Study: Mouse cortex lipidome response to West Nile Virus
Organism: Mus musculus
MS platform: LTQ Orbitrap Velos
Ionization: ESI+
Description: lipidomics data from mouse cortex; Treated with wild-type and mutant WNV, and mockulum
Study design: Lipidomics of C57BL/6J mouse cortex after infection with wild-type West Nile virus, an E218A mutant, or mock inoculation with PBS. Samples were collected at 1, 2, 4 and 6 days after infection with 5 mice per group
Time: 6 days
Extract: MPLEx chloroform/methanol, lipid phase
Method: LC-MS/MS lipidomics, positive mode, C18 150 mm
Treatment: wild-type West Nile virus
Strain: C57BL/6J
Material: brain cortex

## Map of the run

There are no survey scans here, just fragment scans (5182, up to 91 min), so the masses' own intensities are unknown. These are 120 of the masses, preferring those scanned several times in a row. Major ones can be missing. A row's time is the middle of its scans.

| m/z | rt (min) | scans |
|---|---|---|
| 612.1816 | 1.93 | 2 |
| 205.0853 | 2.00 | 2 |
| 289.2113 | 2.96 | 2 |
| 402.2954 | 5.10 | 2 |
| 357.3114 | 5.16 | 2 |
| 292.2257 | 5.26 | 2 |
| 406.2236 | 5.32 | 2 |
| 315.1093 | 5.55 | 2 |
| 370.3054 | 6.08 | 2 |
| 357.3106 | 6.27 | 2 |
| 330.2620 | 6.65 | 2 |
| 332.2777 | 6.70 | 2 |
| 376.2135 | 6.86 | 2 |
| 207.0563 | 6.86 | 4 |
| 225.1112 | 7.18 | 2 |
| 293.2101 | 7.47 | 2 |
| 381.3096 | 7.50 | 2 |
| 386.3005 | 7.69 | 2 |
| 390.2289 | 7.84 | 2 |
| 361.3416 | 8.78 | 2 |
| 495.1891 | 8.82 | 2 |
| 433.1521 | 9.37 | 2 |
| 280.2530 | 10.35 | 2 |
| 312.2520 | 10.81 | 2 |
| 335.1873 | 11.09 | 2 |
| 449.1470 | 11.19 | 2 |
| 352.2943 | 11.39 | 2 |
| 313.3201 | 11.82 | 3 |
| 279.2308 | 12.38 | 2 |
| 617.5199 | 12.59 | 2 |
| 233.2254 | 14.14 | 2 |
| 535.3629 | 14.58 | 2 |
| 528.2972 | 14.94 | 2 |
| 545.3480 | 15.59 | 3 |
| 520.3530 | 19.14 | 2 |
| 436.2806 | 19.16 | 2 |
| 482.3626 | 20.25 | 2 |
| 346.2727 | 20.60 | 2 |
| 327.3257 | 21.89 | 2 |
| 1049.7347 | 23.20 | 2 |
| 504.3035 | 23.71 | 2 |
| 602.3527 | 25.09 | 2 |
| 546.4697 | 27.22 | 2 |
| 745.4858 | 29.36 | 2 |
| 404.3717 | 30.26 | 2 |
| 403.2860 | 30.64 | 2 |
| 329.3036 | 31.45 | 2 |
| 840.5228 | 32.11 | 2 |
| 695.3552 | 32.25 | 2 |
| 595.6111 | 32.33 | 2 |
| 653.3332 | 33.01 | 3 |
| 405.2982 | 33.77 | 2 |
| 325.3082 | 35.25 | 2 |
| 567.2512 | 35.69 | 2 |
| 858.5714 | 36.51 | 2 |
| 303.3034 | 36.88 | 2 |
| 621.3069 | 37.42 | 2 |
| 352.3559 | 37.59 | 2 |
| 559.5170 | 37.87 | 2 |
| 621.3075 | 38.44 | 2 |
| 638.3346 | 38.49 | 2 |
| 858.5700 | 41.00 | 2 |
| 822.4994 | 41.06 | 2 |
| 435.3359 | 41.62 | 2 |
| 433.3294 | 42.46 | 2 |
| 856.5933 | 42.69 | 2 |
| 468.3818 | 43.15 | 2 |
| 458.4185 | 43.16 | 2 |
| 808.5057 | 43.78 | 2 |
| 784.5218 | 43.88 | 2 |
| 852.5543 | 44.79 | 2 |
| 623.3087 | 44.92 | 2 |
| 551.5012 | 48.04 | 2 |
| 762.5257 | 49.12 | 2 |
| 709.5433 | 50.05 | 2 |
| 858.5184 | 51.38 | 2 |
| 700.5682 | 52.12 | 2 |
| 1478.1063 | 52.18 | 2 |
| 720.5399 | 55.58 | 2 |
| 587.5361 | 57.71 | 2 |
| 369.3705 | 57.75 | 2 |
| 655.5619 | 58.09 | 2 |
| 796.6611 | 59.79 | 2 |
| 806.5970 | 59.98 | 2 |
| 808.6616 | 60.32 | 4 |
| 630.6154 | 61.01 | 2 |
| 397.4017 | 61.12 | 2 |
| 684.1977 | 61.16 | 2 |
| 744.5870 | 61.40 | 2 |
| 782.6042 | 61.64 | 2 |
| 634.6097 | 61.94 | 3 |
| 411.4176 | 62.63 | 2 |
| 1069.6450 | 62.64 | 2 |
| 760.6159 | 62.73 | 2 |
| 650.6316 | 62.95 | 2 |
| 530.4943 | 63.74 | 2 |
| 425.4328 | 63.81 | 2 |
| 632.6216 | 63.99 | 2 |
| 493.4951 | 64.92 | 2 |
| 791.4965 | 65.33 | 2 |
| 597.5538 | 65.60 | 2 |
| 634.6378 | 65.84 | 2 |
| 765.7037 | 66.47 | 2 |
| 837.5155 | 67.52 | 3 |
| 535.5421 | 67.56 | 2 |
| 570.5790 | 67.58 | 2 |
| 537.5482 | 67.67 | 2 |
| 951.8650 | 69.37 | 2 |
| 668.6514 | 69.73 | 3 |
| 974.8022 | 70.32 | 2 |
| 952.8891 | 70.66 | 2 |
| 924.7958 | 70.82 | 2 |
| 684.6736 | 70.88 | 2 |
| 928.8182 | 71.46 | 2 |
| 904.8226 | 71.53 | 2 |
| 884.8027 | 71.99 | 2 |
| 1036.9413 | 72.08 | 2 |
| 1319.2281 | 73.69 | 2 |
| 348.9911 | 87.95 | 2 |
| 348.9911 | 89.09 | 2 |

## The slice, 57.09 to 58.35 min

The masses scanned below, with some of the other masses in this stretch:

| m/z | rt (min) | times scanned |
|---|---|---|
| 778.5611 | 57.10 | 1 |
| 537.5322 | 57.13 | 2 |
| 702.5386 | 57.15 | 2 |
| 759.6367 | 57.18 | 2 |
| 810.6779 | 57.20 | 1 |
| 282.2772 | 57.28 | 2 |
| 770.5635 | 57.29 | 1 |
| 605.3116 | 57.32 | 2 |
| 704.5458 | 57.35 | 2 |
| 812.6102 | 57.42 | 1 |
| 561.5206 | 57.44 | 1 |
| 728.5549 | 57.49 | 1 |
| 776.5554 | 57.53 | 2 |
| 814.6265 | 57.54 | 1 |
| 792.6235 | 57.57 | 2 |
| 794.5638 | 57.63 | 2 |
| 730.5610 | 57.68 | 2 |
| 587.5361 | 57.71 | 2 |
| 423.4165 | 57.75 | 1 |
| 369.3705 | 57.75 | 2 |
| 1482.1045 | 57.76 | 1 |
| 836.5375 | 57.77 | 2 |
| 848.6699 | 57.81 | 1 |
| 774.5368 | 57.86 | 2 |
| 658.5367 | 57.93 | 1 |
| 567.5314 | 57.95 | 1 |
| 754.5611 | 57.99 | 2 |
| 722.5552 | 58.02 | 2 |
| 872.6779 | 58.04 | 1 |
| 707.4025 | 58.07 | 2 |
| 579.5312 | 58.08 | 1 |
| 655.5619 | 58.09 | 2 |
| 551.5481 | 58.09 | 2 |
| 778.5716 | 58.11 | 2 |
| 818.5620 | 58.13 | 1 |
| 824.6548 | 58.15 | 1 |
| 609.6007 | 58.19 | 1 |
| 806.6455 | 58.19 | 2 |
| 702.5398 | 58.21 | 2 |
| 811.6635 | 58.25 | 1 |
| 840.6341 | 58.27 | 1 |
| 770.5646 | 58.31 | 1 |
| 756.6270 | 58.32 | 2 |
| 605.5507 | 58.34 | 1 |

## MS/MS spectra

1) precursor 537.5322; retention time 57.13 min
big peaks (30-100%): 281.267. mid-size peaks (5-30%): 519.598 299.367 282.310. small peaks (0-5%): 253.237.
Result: Composition C34H69N2O2+; not identified further. A better scan would help confirm this. Some main peaks are unassigned, so the spectrum may be mixed.

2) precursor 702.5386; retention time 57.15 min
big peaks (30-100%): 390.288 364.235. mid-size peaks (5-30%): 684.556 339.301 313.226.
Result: Composition C39H77NO7P+; not identified further. (p = 0.97) Class: Glycerophospholipids. A better scan would help confirm this.

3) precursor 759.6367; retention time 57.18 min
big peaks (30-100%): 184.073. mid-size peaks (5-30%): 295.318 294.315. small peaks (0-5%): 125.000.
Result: Lipid: SM 38:1;O2 (C43H87N2O6P, [M+H]+).
Peak formulas, by exact mass:
184.073 C5H15NO4P+
294.315 C20H40N+

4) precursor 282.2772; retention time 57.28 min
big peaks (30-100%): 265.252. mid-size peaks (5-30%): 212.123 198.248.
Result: Composition C18H36NO+; not identified further. (p = 1.00). Class: Fatty Acyls.
Peak formulas, by exact mass:
265.252 C18H33O+

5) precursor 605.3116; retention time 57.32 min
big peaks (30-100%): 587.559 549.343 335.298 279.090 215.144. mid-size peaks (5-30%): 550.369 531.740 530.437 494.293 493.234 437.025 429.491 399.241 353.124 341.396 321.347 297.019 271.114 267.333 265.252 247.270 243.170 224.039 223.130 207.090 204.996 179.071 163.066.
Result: Composition C33H51O6P2+; not identified further. A better scan would help confirm this.

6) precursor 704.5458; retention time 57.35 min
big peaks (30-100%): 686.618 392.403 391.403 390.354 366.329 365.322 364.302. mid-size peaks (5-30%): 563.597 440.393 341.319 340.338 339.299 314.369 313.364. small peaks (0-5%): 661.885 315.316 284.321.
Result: Tentative composition C39H77NO7P+. The selected precursor is its M+2 isotope peak.

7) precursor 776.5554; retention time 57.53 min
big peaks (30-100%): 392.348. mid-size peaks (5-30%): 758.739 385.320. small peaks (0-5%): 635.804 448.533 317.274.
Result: Tentative composition C45H79NO7P+. A better scan would help confirm this.

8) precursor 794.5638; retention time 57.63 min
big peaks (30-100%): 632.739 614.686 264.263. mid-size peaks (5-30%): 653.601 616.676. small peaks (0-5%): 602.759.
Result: Tentative composition C45H81NO8P+. A better scan would help confirm this. Some main peaks are unassigned, so the spectrum may be mixed.

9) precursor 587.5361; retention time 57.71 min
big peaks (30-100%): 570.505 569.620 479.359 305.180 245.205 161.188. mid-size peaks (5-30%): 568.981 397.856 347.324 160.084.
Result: Tentative composition C39H71O3+. A better scan would help confirm this. Some main peaks are unassigned, so the spectrum may be mixed.

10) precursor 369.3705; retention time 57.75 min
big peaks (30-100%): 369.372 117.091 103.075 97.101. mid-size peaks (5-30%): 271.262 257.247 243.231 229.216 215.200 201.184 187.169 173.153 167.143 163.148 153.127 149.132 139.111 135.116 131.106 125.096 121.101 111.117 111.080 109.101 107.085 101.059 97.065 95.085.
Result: Tentative composition C24H49O2+. (p = 0.89).
Peak formulas, by exact mass:
95.085 C7H11+
97.065 C6H9O+
97.101 C7H13+
101.059 C5H9O2+
103.075 C5H11O2+
107.085 C8H11+
109.101 C8H13+
111.080 C7H11O+
111.117 C8H15+
117.091 C6H13O2+
121.101 C9H13+
125.096 C8H13O+
131.106 C7H15O2+
135.116 C10H15+
139.111 C9H15O+
149.132 C11H17+
153.127 C10H17O+
163.148 C12H19+
167.143 C11H19O+
173.153 C10H21O2+
187.169 C11H23O2+
201.184 C12H25O2+
215.200 C13H27O2+
229.216 C14H29O2+
243.231 C15H31O2+
257.247 C16H33O2+
271.262 C17H35O2+
369.372 precursor

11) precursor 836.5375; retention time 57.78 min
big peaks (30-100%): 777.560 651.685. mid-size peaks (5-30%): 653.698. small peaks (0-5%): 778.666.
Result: Tentative composition C46H79NO10P+. A better scan would help confirm this. Some main peaks are unassigned, so the spectrum may be mixed.

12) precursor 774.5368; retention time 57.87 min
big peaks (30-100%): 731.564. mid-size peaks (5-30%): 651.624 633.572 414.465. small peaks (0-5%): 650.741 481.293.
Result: Tentative composition C43H78NNaO7P+. A better scan would help confirm this.

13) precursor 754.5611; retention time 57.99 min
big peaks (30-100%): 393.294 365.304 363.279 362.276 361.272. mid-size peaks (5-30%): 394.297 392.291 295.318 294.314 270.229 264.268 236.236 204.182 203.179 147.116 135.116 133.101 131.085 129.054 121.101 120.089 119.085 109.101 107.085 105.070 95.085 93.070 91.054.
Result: Small ions: 147.116 C11H15+, 135.116 C10H15+, 133.101 C10H13+, 131.085 C10H11+, 129.054 C6H9O3+, 121.101 C9H13+, 119.085 C9H11+, 109.101 C8H13+, 107.085 C8H11+, 105.070 C8H9+, 95.085 C7H11+, 93.070 C7H9+, 91.054 C7H7+. Commonly read as 91.054 (benzyl or tropylium), though other structures fit.

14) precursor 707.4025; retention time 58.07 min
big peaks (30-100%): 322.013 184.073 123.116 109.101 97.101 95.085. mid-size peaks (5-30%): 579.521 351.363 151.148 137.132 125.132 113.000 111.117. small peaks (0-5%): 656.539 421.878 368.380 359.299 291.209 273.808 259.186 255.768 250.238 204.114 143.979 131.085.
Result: Small ions: 151.148 C11H19+, 137.132 C10H17+, 125.132 C9H17+, 123.116 C9H15+, 111.117 C8H15+, 109.101 C8H13+, 97.101 C7H13+, 95.085 C7H11+. Formula candidates: C44H55N2O6+ 0.13.

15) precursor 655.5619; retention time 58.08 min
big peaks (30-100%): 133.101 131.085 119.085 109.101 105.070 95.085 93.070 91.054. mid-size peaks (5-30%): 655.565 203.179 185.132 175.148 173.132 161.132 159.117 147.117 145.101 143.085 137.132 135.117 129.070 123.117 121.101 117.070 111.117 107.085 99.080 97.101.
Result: Ion C43H75O4+, likely [M+H-H2O]+ of C43H76O5; structure open. (p = 0.97).
Peak formulas, by exact mass:
91.054 C7H7+
93.070 C7H9+
95.085 C7H11+
97.101 C7H13+
99.080 C6H11O+
105.070 C8H9+
107.085 C8H11+
109.101 C8H13+
111.117 C8H15+
117.070 C9H9+
119.085 C9H11+
121.101 C9H13+
123.117 C9H15+
129.070 C10H9+
131.085 C10H11+
133.101 C10H13+
135.117 C10H15+
137.132 C10H17+
143.085 C11H11+
145.101 C11H13+
147.117 C11H15+
159.117 C12H15+
161.132 C12H17+
173.132 C13H17+
175.148 C13H19+
185.132 C14H17+
203.179 C15H23+
655.565 precursor

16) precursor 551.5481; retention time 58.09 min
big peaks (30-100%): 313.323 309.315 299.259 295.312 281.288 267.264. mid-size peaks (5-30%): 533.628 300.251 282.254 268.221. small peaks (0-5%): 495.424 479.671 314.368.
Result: Tentative composition C35H71N2O2+.

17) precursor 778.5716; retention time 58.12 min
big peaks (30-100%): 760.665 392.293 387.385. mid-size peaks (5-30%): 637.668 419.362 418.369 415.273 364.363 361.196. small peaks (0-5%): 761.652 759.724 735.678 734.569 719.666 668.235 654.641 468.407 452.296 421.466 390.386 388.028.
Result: Ion C45H81NO7P+, likely [M+H]+ of C45H80NO7P; structure open. (p = 0.71).
Peak formulas, by exact mass:
387.385 C27H49N+•
418.369 C27H48NO2+

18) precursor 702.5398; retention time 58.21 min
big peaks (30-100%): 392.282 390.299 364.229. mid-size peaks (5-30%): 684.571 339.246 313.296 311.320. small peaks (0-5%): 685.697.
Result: Tentative composition C39H77NO7P+. A better scan would help confirm this.

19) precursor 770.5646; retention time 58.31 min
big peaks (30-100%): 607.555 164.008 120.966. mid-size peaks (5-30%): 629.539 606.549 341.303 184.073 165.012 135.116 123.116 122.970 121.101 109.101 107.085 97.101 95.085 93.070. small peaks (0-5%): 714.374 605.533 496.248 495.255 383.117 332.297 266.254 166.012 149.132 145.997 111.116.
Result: Composition C43H81NO8P+; not identified further.

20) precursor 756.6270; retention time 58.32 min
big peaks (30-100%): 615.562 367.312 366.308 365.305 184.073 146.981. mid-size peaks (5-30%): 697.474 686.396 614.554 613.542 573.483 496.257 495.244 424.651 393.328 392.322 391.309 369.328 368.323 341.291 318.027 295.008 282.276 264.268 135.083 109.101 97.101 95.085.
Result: Small ions: 109.101 C8H13+, 97.101 C7H13+, 95.085 C7H11+.

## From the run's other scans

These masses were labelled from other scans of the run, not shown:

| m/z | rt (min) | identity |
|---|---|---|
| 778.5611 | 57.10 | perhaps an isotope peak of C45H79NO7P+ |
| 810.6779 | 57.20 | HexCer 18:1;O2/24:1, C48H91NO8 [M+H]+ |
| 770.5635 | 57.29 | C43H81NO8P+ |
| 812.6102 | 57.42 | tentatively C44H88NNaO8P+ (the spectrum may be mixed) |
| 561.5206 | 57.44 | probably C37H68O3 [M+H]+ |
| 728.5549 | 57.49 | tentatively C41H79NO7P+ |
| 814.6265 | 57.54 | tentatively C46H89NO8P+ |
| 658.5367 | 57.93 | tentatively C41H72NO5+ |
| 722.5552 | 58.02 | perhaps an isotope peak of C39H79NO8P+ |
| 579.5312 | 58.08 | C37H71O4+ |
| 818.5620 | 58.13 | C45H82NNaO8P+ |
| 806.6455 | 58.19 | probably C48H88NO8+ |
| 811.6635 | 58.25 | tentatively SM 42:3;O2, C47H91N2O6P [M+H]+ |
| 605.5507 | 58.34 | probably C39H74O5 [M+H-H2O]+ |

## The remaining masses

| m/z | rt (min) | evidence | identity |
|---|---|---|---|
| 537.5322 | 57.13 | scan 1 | probably C34H69N2O2+ (the spectrum may be mixed) |
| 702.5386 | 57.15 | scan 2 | probably C39H77NO7P+ |
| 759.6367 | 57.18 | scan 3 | SM 38:1;O2, C43H87N2O6P [M+H]+ |
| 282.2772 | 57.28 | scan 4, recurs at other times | C18H36NO+ (perhaps background, or a peak's tail) |
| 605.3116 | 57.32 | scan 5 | probably C33H51O6P2+ |
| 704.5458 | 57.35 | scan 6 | perhaps an isotope peak of C39H77NO7P+ |
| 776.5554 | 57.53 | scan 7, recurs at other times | tentatively C45H79NO7P+ (perhaps background, or a peak's tail) |
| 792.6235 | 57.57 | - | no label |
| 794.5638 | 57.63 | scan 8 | tentatively C45H81NO8P+ (the spectrum may be mixed) |
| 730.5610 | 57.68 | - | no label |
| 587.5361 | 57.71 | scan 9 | tentatively C39H71O3+ (the spectrum may be mixed) |
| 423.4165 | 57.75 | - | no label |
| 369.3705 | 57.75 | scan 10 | tentatively C24H49O2+ |
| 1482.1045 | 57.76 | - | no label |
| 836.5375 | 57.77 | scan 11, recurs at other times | tentatively C46H79NO10P+ (the spectrum may be mixed) (perhaps background, or a peak's tail) |
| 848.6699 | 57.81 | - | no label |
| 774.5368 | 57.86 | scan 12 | tentatively C43H78NNaO7P+ |
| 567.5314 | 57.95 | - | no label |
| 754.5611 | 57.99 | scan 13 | no label |
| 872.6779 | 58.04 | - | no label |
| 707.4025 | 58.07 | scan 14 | no label |
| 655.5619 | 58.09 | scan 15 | probably C43H76O5 [M+H-H2O]+ |
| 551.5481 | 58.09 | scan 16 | tentatively C35H71N2O2+ |
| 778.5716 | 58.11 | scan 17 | probably C45H80NO7P [M+H]+ |
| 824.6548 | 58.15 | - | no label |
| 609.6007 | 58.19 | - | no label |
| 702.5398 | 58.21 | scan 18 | tentatively C39H77NO7P+ |
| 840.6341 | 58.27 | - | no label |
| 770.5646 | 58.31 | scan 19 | probably C43H81NO8P+ |
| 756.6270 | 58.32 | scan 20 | no label |